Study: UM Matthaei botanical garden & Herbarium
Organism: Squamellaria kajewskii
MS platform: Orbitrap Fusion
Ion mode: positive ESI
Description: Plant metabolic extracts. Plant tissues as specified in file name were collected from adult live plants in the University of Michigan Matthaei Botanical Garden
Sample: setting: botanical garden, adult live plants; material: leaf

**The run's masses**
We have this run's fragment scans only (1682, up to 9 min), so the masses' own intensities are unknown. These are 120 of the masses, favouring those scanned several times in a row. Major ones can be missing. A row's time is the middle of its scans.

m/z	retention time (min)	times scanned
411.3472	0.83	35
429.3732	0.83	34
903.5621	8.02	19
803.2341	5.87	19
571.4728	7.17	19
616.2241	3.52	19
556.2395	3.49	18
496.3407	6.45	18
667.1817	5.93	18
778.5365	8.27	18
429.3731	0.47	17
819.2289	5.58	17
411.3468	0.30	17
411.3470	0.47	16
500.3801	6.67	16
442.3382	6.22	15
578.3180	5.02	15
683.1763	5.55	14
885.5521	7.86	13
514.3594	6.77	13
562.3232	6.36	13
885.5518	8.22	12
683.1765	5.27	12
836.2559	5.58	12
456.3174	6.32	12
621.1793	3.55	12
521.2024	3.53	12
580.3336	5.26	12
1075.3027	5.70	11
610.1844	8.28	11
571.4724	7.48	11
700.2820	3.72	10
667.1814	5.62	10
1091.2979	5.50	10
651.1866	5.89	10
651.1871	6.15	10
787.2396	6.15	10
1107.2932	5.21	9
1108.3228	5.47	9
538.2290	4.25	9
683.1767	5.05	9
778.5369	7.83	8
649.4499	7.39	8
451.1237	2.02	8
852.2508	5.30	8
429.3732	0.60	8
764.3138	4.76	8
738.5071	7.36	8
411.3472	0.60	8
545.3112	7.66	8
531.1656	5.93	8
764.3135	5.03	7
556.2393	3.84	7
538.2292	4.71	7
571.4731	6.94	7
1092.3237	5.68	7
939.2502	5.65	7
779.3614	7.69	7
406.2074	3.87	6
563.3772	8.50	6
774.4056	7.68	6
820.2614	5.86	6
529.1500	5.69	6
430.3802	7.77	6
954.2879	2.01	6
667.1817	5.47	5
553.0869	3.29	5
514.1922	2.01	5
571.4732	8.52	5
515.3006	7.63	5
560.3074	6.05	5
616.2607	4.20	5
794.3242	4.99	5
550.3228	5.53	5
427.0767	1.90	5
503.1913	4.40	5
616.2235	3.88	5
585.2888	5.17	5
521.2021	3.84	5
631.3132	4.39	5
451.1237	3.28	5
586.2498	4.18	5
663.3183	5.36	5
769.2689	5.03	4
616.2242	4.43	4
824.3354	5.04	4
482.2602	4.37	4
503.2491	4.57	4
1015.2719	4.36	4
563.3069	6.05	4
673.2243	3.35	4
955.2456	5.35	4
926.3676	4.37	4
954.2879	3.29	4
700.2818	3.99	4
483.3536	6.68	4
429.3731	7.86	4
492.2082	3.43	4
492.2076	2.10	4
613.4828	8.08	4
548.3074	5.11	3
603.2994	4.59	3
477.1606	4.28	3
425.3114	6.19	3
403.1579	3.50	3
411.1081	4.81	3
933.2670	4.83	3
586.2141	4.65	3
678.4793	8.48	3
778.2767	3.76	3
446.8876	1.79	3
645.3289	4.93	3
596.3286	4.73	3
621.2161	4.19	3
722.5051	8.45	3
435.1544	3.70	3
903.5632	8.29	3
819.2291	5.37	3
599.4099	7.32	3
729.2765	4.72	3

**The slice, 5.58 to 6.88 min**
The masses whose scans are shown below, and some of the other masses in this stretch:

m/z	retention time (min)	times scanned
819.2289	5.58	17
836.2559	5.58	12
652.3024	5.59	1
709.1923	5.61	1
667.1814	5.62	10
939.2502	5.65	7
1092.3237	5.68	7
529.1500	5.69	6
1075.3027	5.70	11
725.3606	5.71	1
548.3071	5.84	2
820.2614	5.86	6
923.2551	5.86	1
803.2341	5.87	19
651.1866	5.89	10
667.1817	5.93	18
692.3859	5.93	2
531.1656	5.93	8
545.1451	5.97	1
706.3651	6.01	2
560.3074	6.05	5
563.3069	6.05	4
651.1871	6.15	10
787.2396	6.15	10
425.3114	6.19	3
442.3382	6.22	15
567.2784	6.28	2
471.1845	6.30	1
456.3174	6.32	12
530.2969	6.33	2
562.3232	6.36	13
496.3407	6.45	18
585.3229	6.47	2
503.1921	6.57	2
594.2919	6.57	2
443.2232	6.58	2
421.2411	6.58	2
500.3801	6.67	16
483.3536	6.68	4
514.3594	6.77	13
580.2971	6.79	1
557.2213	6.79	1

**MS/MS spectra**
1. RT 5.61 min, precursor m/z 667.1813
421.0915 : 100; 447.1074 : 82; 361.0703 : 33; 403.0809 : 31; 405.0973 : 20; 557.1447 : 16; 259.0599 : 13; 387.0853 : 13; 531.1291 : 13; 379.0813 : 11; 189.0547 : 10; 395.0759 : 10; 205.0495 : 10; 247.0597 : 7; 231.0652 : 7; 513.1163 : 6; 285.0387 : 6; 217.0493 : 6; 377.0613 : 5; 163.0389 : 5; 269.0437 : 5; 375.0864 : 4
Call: Likely formula C37H30O12 ([M+H]+, ion C37H31O12+).
Peak formulas, by exact mass:
  163.0389 C9H7O3+
  189.0547 C11H9O3+
  205.0495 C11H9O4+
  217.0493 C12H9O4+
  231.0652 C13H11O4+
  247.0597 C13H11O5+
  259.0599 C14H11O5+
  269.0437 C15H9O5+
  285.0387 C15H9O6+
  361.0703 C21H13O6+
  375.0864 C22H15O6+
  379.0813 C21H15O7+
  395.0759 C21H15O8+
  403.0809 C23H15O7+
  405.0973 C23H17O7+
  421.0915 C23H17O8+
  447.1074 C25H19O8+
  531.1291 C29H23O10+ (loss of C8H8O2)
  557.1447 C31H25O10+ (loss of C6H6O2)

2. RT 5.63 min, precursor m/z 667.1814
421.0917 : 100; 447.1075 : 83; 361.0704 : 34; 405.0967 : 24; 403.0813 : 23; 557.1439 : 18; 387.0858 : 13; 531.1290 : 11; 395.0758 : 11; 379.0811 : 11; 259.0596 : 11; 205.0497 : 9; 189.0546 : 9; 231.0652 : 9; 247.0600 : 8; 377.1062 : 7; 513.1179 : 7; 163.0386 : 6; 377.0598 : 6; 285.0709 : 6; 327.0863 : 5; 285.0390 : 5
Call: Likely formula C37H30O12 ([M+H]+, ion C37H31O12+).
Peak formulas, by exact mass:
  163.0386 C9H7O3+
  189.0546 C11H9O3+
  205.0497 C11H9O4+
  231.0652 C13H11O4+
  247.0600 C13H11O5+
  259.0596 C14H11O5+
  285.0390 C15H9O6+
  327.0863 C18H15O6+
  361.0704 C21H13O6+
  379.0811 C21H15O7+
  387.0858 C23H15O6+
  395.0758 C21H15O8+
  403.0813 C23H15O7+
  405.0967 C23H17O7+
  421.0917 C23H17O8+
  447.1075 C25H19O8+
  513.1179 C29H21O9+ (loss of C8H10O3)
  531.1290 C29H23O10+ (loss of C8H8O2)
  557.1439 C31H25O10+ (loss of C6H6O2)

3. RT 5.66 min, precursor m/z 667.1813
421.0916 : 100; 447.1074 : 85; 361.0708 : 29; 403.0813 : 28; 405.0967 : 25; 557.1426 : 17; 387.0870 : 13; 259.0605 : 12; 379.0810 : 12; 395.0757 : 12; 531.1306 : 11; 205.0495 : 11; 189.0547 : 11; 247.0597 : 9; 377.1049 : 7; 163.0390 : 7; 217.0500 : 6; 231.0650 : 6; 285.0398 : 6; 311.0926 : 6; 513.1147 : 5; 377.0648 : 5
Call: Likely formula C37H30O12 ([M+H]+, ion C37H31O12+).
Peak formulas, by exact mass:
  163.0390 C9H7O3+
  189.0547 C11H9O3+
  205.0495 C11H9O4+
  217.0500 C12H9O4+
  231.0650 C13H11O4+
  247.0597 C13H11O5+
  259.0605 C14H11O5+
  285.0398 C15H9O6+
  311.0926 C18H15O5+
  361.0708 C21H13O6+
  377.0648 C21H13O7+
  379.0810 C21H15O7+
  387.0870 C23H15O6+
  395.0757 C21H15O8+
  403.0813 C23H15O7+
  405.0967 C23H17O7+
  421.0916 C23H17O8+
  447.1074 C25H19O8+

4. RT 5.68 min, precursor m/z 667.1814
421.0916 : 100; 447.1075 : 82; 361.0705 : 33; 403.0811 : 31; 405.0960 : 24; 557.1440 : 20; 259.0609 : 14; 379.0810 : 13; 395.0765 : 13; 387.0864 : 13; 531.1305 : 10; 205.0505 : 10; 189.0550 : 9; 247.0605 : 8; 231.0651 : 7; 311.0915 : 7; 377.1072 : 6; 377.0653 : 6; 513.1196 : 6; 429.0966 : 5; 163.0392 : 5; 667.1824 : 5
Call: Likely formula C37H30O12 ([M+H]+, ion C37H31O12+).
Peak formulas, by exact mass:
  163.0392 C9H7O3+
  189.0550 C11H9O3+
  205.0505 C11H9O4+
  231.0651 C13H11O4+
  247.0605 C13H11O5+
  259.0609 C14H11O5+
  311.0915 C18H15O5+
  361.0705 C21H13O6+
  377.0653 C21H13O7+
  379.0810 C21H15O7+
  387.0864 C23H15O6+
  395.0765 C21H15O8+
  403.0811 C23H15O7+
  405.0960 C23H17O7+
  421.0916 C23H17O8+
  429.0966 C25H17O7+
  447.1075 C25H19O8+
  513.1196 C29H21O9+ (loss of C8H10O3)
  531.1305 C29H23O10+ (loss of C8H8O2)
  557.1440 C31H25O10+ (loss of C6H6O2)
  667.1824 C37H31O12+ precursor

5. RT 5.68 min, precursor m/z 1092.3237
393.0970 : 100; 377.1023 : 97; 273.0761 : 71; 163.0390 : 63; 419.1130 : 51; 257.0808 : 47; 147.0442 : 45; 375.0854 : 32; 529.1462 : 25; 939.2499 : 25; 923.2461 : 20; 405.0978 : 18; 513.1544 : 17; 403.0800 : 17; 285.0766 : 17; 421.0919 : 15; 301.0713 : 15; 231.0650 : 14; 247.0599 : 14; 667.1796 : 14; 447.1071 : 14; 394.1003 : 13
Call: Unknown.

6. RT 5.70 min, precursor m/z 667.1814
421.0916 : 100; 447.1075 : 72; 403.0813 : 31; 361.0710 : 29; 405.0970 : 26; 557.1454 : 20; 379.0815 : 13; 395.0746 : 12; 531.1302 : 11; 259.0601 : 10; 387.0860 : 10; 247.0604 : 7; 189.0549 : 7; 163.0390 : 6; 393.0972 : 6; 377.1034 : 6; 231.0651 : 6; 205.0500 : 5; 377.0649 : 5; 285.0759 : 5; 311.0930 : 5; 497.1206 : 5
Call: Likely formula C37H30O12 ([M+H]+, ion C37H31O12+).
Peak formulas, by exact mass:
  163.0390 C9H7O3+
  189.0549 C11H9O3+
  205.0500 C11H9O4+
  231.0651 C13H11O4+
  247.0604 C13H11O5+
  259.0601 C14H11O5+
  285.0759 C16H13O5+
  361.0710 C21H13O6+
  377.0649 C21H13O7+
  377.1034 C22H17O6+
  379.0815 C21H15O7+
  387.0860 C23H15O6+
  393.0972 C22H17O7+
  403.0813 C23H15O7+
  405.0970 C23H17O7+
  421.0916 C23H17O8+
  447.1075 C25H19O8+
  531.1302 C29H23O10+ (loss of C8H8O2)
  557.1454 C31H25O10+ (loss of C6H6O2)

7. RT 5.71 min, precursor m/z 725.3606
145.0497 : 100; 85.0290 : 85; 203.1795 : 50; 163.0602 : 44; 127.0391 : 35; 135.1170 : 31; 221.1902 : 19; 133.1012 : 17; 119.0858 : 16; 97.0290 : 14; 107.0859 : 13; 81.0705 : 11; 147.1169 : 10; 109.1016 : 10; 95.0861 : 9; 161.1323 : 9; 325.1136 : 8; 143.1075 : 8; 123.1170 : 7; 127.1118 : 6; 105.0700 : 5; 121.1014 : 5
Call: Tentative composition C33H57O17+.
Peak formulas, by exact mass:
  81.0705 C6H9+
  85.0290 C4H5O2+
  95.0861 C7H11+
  97.0290 C5H5O2+
  105.0700 C8H9+
  107.0859 C8H11+
  109.1016 C8H13+
  119.0858 C9H11+
  121.1014 C9H13+
  123.1170 C9H15+
  127.0391 C6H7O3+
  127.1118 C8H15O+
  133.1012 C10H13+
  135.1170 C10H15+
  143.1075 C8H15O2+
  145.0497 C6H9O4+
  147.1169 C11H15+
  161.1323 C12H17+
  163.0602 C6H11O5+
  203.1795 C15H23+
  221.1902 C15H25O+
  325.1136 C12H21O10+

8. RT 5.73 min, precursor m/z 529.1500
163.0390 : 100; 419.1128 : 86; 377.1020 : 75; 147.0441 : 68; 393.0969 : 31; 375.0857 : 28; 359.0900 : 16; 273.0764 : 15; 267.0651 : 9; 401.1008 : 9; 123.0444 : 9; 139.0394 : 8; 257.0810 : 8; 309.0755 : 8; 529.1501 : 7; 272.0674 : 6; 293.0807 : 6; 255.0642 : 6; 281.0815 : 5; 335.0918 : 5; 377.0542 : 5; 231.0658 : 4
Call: Likely formula C30H24O9 ([M+H]+, ion C30H25O9+).
Peak formulas, by exact mass:
  123.0444 C7H7O2+
  139.0394 C7H7O3+
  147.0441 C9H7O2+
  163.0390 C9H7O3+
  231.0658 C13H11O4+
  257.0810 C15H13O4+
  267.0651 C16H11O4+
  273.0764 C15H13O5+
  281.0815 C17H13O4+
  293.0807 C18H13O4+
  309.0755 C18H13O5+
  335.0918 C20H15O5+ (loss of C10H10O4)
  375.0857 C22H15O6+ (loss of C8H10O3)
  377.1020 C22H17O6+ (loss of C8H8O3)
  393.0969 C22H17O7+ (loss of C8H8O2)
  419.1128 C24H19O7+ (loss of C6H6O2)
  529.1501 C30H25O9+ precursor

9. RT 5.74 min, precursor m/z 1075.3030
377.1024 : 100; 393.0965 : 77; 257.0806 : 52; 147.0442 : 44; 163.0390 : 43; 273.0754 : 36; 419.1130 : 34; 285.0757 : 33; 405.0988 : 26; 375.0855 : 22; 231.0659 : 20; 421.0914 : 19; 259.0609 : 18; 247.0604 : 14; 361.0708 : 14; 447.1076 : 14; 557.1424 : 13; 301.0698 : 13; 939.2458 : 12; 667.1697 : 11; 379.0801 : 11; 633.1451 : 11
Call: No confident match or formula.

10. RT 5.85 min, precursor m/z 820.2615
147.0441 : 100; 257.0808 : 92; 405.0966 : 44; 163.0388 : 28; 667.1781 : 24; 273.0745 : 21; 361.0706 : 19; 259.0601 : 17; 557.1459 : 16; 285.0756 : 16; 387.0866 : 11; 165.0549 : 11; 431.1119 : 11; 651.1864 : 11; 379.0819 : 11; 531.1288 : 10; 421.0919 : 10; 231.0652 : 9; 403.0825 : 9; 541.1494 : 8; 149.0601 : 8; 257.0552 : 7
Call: Likely formula C45H38O14 ([M+NH4]+, ion C45H42NO14+).
Peak formulas, by exact mass:
  147.0441 C9H7O2+
  149.0601 C9H9O2+
  163.0388 C9H7O3+
  165.0549 C9H9O3+
  231.0652 C13H11O4+
  257.0808 C15H13O4+
  259.0601 C14H11O5+
  285.0756 C16H13O5+
  361.0706 C21H13O6+
  379.0819 C21H15O7+
  387.0866 C23H15O6+
  403.0825 C23H15O7+
  405.0966 C23H17O7+
  421.0919 C23H17O8+
  431.1119 C25H19O7+
  531.1288 C29H23O10+
  541.1494 C31H25O9+
  557.1459 C31H25O10+
  651.1864 C37H31O11+ (loss of C8H11NO3)

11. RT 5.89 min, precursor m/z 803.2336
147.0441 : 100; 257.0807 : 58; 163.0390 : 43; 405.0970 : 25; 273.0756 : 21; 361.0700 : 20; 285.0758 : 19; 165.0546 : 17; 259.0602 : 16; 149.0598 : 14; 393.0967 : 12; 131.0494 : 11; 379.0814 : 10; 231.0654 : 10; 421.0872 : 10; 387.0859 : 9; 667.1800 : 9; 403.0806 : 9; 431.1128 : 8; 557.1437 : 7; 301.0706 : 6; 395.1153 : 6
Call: Comes out with scan 10, and the two masses fit one molecule, C45H38O14, as [M+NH4]+ there and [M+H]+ here. So this ion is probably C45H39O14+.
Peak formulas, by exact mass:
  131.0494 C9H7O+
  147.0441 C9H7O2+
  149.0598 C9H9O2+
  163.0390 C9H7O3+
  165.0546 C9H9O3+
  231.0654 C13H11O4+
  257.0807 C15H13O4+
  259.0602 C14H11O5+
  273.0756 C15H13O5+
  285.0758 C16H13O5+
  301.0706 C16H13O6+
  361.0700 C21H13O6+
  379.0814 C21H15O7+
  387.0859 C23H15O6+
  393.0967 C22H17O7+
  403.0806 C23H15O7+
  405.0970 C23H17O7+
  431.1128 C25H19O7+
  557.1437 C31H25O10+
  667.1800 C37H31O12+ (loss of C8H8O2)

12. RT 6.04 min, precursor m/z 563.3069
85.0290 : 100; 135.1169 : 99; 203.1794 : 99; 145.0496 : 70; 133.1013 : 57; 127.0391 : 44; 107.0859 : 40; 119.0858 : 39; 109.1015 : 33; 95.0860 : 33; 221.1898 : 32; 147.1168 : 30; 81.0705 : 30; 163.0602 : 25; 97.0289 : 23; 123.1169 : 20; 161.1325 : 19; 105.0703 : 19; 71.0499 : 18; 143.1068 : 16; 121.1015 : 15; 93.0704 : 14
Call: Composition C27H47O12+; not identified further.
Peak formulas, by exact mass:
  71.0499 C4H7O+
  81.0705 C6H9+
  85.0290 C4H5O2+
  93.0704 C7H9+
  95.0860 C7H11+
  97.0289 C5H5O2+
  105.0703 C8H9+
  107.0859 C8H11+
  109.1015 C8H13+
  119.0858 C9H11+
  121.1015 C9H13+
  123.1169 C9H15+
  127.0391 C6H7O3+
  133.1013 C10H13+
  135.1169 C10H15+
  143.1068 C8H15O2+
  145.0496 C6H9O4+
  147.1168 C11H15+
  161.1325 C12H17+
  163.0602 C6H11O5+
  203.1794 C15H23+
  221.1898 C15H25O+

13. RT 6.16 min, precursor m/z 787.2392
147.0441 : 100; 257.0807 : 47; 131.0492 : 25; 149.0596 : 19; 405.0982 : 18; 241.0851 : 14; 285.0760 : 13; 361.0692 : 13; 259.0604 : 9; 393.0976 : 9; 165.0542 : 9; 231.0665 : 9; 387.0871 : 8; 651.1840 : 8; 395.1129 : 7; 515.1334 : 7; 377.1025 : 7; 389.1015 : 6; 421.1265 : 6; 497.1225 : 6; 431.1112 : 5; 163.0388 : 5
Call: Likely formula C45H38O13 ([M+H]+, ion C45H39O13+).
Peak formulas, by exact mass:
  131.0492 C9H7O+
  147.0441 C9H7O2+
  149.0596 C9H9O2+
  163.0388 C9H7O3+
  165.0542 C9H9O3+
  241.0851 C15H13O3+
  257.0807 C15H13O4+
  259.0604 C14H11O5+
  285.0760 C16H13O5+
  377.1025 C22H17O6+
  387.0871 C23H15O6+
  389.1015 C23H17O6+
  393.0976 C22H17O7+
  395.1129 C22H19O7+
  405.0982 C23H17O7+
  497.1225 C29H21O8+
  515.1334 C29H23O9+

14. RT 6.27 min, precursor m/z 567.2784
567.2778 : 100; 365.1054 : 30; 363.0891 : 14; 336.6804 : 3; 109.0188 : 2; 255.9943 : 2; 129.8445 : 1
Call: Candidate ion formulas, none certain: C27H44NaO11+, score 0.19.

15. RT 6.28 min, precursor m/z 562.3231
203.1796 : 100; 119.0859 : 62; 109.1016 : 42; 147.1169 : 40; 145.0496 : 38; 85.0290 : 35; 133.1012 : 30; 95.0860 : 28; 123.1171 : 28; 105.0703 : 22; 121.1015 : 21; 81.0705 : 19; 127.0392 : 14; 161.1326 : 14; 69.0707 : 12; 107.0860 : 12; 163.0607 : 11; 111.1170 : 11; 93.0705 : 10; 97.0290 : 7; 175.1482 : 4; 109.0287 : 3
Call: Likely formula C27H44O11 ([M+NH4]+, ion C27H48NO11+).
Peak formulas, by exact mass:
  69.0707 C5H9+
  81.0705 C6H9+
  85.0290 C4H5O2+
  93.0705 C7H9+
  95.0860 C7H11+
  97.0290 C5H5O2+
  105.0703 C8H9+
  107.0860 C8H11+
  109.1016 C8H13+
  111.1170 C8H15+
  119.0859 C9H11+
  121.1015 C9H13+
  123.1171 C9H15+
  127.0392 C6H7O3+
  133.1012 C10H13+
  145.0496 C6H9O4+
  147.1169 C11H15+
  161.1326 C12H17+
  163.0607 C6H11O5+
  175.1482 C13H19+
  203.1796 C15H23+

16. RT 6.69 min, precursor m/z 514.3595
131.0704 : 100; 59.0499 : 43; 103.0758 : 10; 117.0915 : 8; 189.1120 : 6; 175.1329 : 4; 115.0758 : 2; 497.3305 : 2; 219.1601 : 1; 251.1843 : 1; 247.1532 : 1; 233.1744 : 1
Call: Likely formula C24H48O10 ([M+NH4]+, ion C24H52NO10+).
Structure candidates for C24H48O10 [M+NH4]+, most likely first:
  CC(O)COC(C)COC(C)COC(C)COC(C)COC(C)COC(C)COC(C)C(=O)O (in silico): 0.16
  CC(O)COC(C)COC(C)COC(C)C(=O)OC(C)COC(C)COC(C)COC(C)CO: 0.08
  CC(O)COC(C)COC(C)COC(C)COC(C)COC(C)COC(C)COCCC(=O)O: 0.04
  something else: 0.72
Peak formulas, by exact mass:
  59.0499 C3H7O+
  103.0758 C5H11O2+
  117.0915 C6H13O2+
  131.0704 C6H11O3+
  175.1329 C9H19O3+
  189.1120 C9H17O4+

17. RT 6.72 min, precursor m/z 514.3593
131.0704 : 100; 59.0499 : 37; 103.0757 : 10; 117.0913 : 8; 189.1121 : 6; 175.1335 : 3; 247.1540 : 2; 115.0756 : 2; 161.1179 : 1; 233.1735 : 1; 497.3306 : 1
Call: Likely formula C24H48O10 ([M+NH4]+, ion C24H52NO10+).
Structure candidates for C24H48O10 [M+NH4]+, most likely first:
  CC(O)COC(C)COC(C)COC(C)COC(C)COC(C)COC(C)COC(C)C(=O)O (in silico): 0.16
  CC(O)COC(C)COC(C)COC(C)C(=O)OC(C)COC(C)COC(C)COC(C)CO: 0.08
  CC(O)COC(C)COC(C)COC(C)COC(C)COC(C)COC(C)COCCC(=O)O: 0.04
  something else: 0.72
Peak formulas, by exact mass:
  59.0499 C3H7O+
  103.0757 C5H11O2+
  117.0913 C6H13O2+
  131.0704 C6H11O3+
  189.1121 C9H17O4+

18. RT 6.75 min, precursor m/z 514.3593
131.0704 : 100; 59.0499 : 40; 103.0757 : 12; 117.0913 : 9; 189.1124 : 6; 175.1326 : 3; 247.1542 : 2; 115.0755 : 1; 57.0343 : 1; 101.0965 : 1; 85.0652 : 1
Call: Likely formula C24H48O10 ([M+NH4]+, ion C24H52NO10+).
Structure candidates for C24H48O10 [M+NH4]+, most likely first:
  CC(O)COC(C)COC(C)COC(C)COC(C)COC(C)COC(C)COC(C)C(=O)O (in silico): 0.16
  CC(O)COC(C)COC(C)COC(C)C(=O)OC(C)COC(C)COC(C)COC(C)CO: 0.08
  CC(O)COC(C)COC(C)COC(C)COC(C)COC(C)COC(C)COCCC(=O)O: 0.04
  something else: 0.72
Peak formulas, by exact mass:
  59.0499 C3H7O+
  103.0757 C5H11O2+
  117.0913 C6H13O2+
  131.0704 C6H11O3+
  189.1124 C9H17O4+

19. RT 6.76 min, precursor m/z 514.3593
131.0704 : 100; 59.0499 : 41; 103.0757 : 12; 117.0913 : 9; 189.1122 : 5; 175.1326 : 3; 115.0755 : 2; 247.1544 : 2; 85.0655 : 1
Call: Likely formula C24H48O10 ([M+NH4]+, ion C24H52NO10+).
Structure candidates for C24H48O10 [M+NH4]+, most likely first:
  CC(O)COC(C)COC(C)COC(C)COC(C)COC(C)COC(C)COC(C)C(=O)O (in silico): 0.16
  CC(O)COC(C)COC(C)COC(C)C(=O)OC(C)COC(C)COC(C)COC(C)CO: 0.08
  CC(O)COC(C)COC(C)COC(C)COC(C)COC(C)COC(C)COCCC(=O)O: 0.04
  something else: 0.72
Peak formulas, by exact mass:
  59.0499 C3H7O+
  103.0757 C5H11O2+
  117.0913 C6H13O2+
  131.0704 C6H11O3+
  189.1122 C9H17O4+

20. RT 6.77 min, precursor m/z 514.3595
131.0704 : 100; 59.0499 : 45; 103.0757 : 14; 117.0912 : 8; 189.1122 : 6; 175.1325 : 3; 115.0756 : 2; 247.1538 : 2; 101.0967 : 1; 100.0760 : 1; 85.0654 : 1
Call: Likely formula C24H48O10 ([M+NH4]+, ion C24H52NO10+).
Structure candidates for C24H48O10 [M+NH4]+, most likely first:
  CC(O)COC(C)COC(C)COC(C)COC(C)COC(C)COC(C)COC(C)C(=O)O (in silico): 0.16
  CC(O)COC(C)COC(C)COC(C)C(=O)OC(C)COC(C)COC(C)COC(C)CO: 0.08
  CC(O)COC(C)COC(C)COC(C)COC(C)COC(C)COC(C)COCCC(=O)O: 0.04
  something else: 0.72
Peak formulas, by exact mass:
  59.0499 C3H7O+
  103.0757 C5H11O2+
  117.0912 C6H13O2+
  131.0704 C6H11O3+
  189.1122 C9H17O4+

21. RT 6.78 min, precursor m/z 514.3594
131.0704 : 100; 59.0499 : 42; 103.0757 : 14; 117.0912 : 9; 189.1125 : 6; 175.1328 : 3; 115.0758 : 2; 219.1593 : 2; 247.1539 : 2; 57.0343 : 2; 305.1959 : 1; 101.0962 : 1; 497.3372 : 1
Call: Likely formula C24H48O10 ([M+NH4]+, ion C24H52NO10+).
Structure candidates for C24H48O10 [M+NH4]+, most likely first:
  CC(O)COC(C)COC(C)COC(C)COC(C)COC(C)COC(C)COC(C)C(=O)O (in silico): 0.16
  CC(O)COC(C)COC(C)COC(C)C(=O)OC(C)COC(C)COC(C)COC(C)CO: 0.08
  CC(O)COC(C)COC(C)COC(C)COC(C)COC(C)COC(C)COCCC(=O)O: 0.04
  something else: 0.72
Peak formulas, by exact mass:
  59.0499 C3H7O+
  103.0757 C5H11O2+
  117.0912 C6H13O2+
  131.0704 C6H11O3+
  189.1125 C9H17O4+

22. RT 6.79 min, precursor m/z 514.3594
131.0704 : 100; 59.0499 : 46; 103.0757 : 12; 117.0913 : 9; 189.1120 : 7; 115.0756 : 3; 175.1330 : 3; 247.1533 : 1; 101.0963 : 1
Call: Likely formula C24H48O10 ([M+NH4]+, ion C24H52NO10+).
Structure candidates for C24H48O10 [M+NH4]+, most likely first:
  CC(O)COC(C)COC(C)COC(C)COC(C)COC(C)COC(C)COC(C)C(=O)O (in silico): 0.16
  CC(O)COC(C)COC(C)COC(C)C(=O)OC(C)COC(C)COC(C)COC(C)CO: 0.08
  CC(O)COC(C)COC(C)COC(C)COC(C)COC(C)COC(C)COCCC(=O)O: 0.04
  something else: 0.72
Peak formulas, by exact mass:
  59.0499 C3H7O+
  103.0757 C5H11O2+
  117.0913 C6H13O2+
  131.0704 C6H11O3+
  189.1120 C9H17O4+

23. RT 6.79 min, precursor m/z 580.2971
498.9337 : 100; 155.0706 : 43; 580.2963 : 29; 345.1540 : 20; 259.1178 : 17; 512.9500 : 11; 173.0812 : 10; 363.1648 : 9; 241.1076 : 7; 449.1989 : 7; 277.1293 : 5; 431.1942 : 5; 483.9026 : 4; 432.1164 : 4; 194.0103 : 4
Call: Fragments with one fitting formula: 173.0812 C8H13O4+, 155.0706 C8H11O3+.

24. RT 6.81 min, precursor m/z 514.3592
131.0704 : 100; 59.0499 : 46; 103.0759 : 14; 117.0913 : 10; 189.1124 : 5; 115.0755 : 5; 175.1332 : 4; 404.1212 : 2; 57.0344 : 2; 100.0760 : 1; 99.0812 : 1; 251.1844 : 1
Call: Likely formula C24H48O10 ([M+NH4]+, ion C24H52NO10+).
Structure candidates for C24H48O10 [M+NH4]+, most likely first:
  CC(O)COC(C)COC(C)COC(C)COC(C)COC(C)COC(C)COC(C)C(=O)O (in silico): 0.16
  CC(O)COC(C)COC(C)COC(C)C(=O)OC(C)COC(C)COC(C)COC(C)CO: 0.08
  CC(O)COC(C)COC(C)COC(C)COC(C)COC(C)COC(C)COCCC(=O)O: 0.04
  something else: 0.72
Peak formulas, by exact mass:
  59.0499 C3H7O+
  103.0759 C5H11O2+
  115.0755 C6H11O2+
  117.0913 C6H13O2+
  131.0704 C6H11O3+
  175.1332 C9H19O3+
  189.1124 C9H17O4+

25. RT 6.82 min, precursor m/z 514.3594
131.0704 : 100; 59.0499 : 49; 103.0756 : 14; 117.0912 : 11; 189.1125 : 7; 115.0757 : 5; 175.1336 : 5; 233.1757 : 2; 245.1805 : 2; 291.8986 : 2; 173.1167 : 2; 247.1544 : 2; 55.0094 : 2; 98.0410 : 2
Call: Likely formula C24H48O10 ([M+NH4]+, ion C24H52NO10+).
Structure candidates for C24H48O10 [M+NH4]+, most likely first:
  CC(O)COC(C)COC(C)COC(C)COC(C)COC(C)COC(C)COC(C)C(=O)O (in silico): 0.16
  CC(O)COC(C)COC(C)COC(C)C(=O)OC(C)COC(C)COC(C)COC(C)CO: 0.08
  CC(O)COC(C)COC(C)COC(C)COC(C)COC(C)COC(C)COCCC(=O)O: 0.04
  something else: 0.72
Peak formulas, by exact mass:
  59.0499 C3H7O+
  103.0756 C5H11O2+
  115.0757 C6H11O2+
  117.0912 C6H13O2+
  131.0704 C6H11O3+
  175.1336 C9H19O3+
  189.1125 C9H17O4+

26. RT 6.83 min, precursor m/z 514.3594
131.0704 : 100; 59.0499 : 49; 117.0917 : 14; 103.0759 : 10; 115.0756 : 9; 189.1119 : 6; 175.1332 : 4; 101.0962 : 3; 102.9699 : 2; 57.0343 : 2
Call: Likely formula C24H48O10 ([M+NH4]+, ion C24H52NO10+).
Structure candidates for C24H48O10 [M+NH4]+, most likely first:
  CC(O)COC(C)COC(C)COC(C)COC(C)COC(C)COC(C)COC(C)C(=O)O (in silico): 0.16
  CC(O)COC(C)COC(C)COC(C)C(=O)OC(C)COC(C)COC(C)COC(C)CO: 0.08
  CC(O)COC(C)COC(C)COC(C)COC(C)COC(C)COC(C)COCCC(=O)O: 0.04
  something else: 0.72
Peak formulas, by exact mass:
  59.0499 C3H7O+
  103.0759 C5H11O2+
  115.0756 C6H11O2+
  117.0917 C6H13O2+
  131.0704 C6H11O3+
  189.1119 C9H17O4+

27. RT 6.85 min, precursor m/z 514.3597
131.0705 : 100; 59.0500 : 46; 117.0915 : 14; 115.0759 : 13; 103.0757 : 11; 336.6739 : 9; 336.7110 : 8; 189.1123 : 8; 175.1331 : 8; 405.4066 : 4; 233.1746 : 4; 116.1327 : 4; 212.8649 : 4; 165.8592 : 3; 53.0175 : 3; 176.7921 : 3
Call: Likely formula C24H48O10 ([M+NH4]+, ion C24H52NO10+).
Structure candidates for C24H48O10 [M+NH4]+, most likely first:
  CC(O)COC(C)COC(C)COC(C)COC(C)COC(C)COC(C)COC(C)C(=O)O (in silico): 0.16
  CC(O)COC(C)COC(C)COC(C)C(=O)OC(C)COC(C)COC(C)COC(C)CO: 0.08
  CC(O)COC(C)COC(C)COC(C)COC(C)COC(C)COC(C)COCCC(=O)O: 0.04
  something else: 0.72
Peak formulas, by exact mass:
  59.0500 C3H7O+
  103.0757 C5H11O2+
  115.0759 C6H11O2+
  117.0915 C6H13O2+
  131.0705 C6H11O3+
  175.1331 C9H19O3+
  189.1123 C9H17O4+
  233.1746 C12H25O4+

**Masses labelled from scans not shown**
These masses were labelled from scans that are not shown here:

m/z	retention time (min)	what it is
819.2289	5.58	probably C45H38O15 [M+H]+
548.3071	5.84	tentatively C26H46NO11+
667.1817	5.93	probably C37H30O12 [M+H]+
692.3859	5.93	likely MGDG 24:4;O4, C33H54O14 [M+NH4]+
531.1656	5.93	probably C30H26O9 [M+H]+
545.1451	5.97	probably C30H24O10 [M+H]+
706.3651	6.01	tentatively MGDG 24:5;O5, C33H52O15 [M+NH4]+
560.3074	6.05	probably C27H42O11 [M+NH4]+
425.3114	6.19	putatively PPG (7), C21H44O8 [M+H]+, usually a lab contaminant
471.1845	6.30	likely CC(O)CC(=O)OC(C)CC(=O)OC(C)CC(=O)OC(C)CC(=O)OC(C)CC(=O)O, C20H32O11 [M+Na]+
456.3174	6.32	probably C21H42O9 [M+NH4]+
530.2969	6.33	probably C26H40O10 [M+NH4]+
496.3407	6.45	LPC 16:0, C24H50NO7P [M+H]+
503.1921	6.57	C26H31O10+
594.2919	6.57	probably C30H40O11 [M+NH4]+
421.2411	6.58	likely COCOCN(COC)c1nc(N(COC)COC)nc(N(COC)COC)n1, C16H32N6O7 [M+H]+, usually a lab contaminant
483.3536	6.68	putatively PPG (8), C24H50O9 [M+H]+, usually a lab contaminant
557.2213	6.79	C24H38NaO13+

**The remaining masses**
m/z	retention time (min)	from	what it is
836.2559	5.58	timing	probably [M+NH4]+ of the molecule that gives 819.2289 (C45H38O15)
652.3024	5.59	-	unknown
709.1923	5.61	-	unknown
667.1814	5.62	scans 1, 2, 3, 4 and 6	probably C37H30O12 [M+H]+
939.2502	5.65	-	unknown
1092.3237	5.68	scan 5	unknown
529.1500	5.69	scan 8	probably C30H24O9 [M+H]+
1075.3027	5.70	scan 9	unknown
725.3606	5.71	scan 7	tentatively C33H57O17+
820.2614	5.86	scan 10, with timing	probably [M+NH4]+ of the molecule that gives 803.2341 (C45H38O14)
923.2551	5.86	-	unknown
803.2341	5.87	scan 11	probably C45H38O14 [M+H]+
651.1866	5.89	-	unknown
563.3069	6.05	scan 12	C27H47O12+
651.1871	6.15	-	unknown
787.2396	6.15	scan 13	probably C45H38O13 [M+H]+
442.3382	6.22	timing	probably [M+NH4]+ of the molecule that gives 425.3114 (putatively PPG (7)), usually a lab contaminant
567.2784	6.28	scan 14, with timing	probably [M+Na]+ of the molecule that gives 562.3232 (C27H44O11)
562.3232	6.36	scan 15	probably C27H44O11 [M+NH4]+
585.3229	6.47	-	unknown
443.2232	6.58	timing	probably [M+Na]+ of the molecule that gives 421.2411 (likely COCOCN(COC)c1nc(N(COC)COC)nc(N(COC)COC)n1), usually a lab contaminant
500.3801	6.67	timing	probably [M+NH4]+ of the molecule that gives 483.3536 (putatively PPG (8)), usually a lab contaminant
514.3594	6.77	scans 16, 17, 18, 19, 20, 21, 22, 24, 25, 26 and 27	probably C24H48O10 [M+NH4]+
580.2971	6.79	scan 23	unknown

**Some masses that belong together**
- At 5.58 min, 2 masses probably come from one molecule, C45H38O15: 819.2289 [M+H]+ and 836.2559 [M+NH4]+.
- At 5.87 min, 2 masses probably come from one molecule, C45H38O14: 803.2341 [M+H]+ and 820.2614 [M+NH4]+.
- At 6.19 min, 2 masses probably come from one molecule, putatively PPG (7) (C21H44O8), usually a lab contaminant: 425.3114 [M+H]+ and 442.3382 [M+NH4]+.
- At 6.36 min, 2 masses probably come from one molecule, C27H44O11: 562.3232 [M+NH4]+ and 567.2784 [M+Na]+.
- At 6.58 min, 2 masses probably come from one molecule, likely COCOCN(COC)c1nc(N(COC)COC)nc(N(COC)COC)n1 (C16H32N6O7), usually a lab contaminant: 421.2411 [M+H]+ and 443.2232 [M+Na]+.
- At 6.68 min, 2 masses probably come from one molecule, putatively PPG (8) (C24H50O9), usually a lab contaminant: 483.3536 [M+H]+ and 500.3801 [M+NH4]+.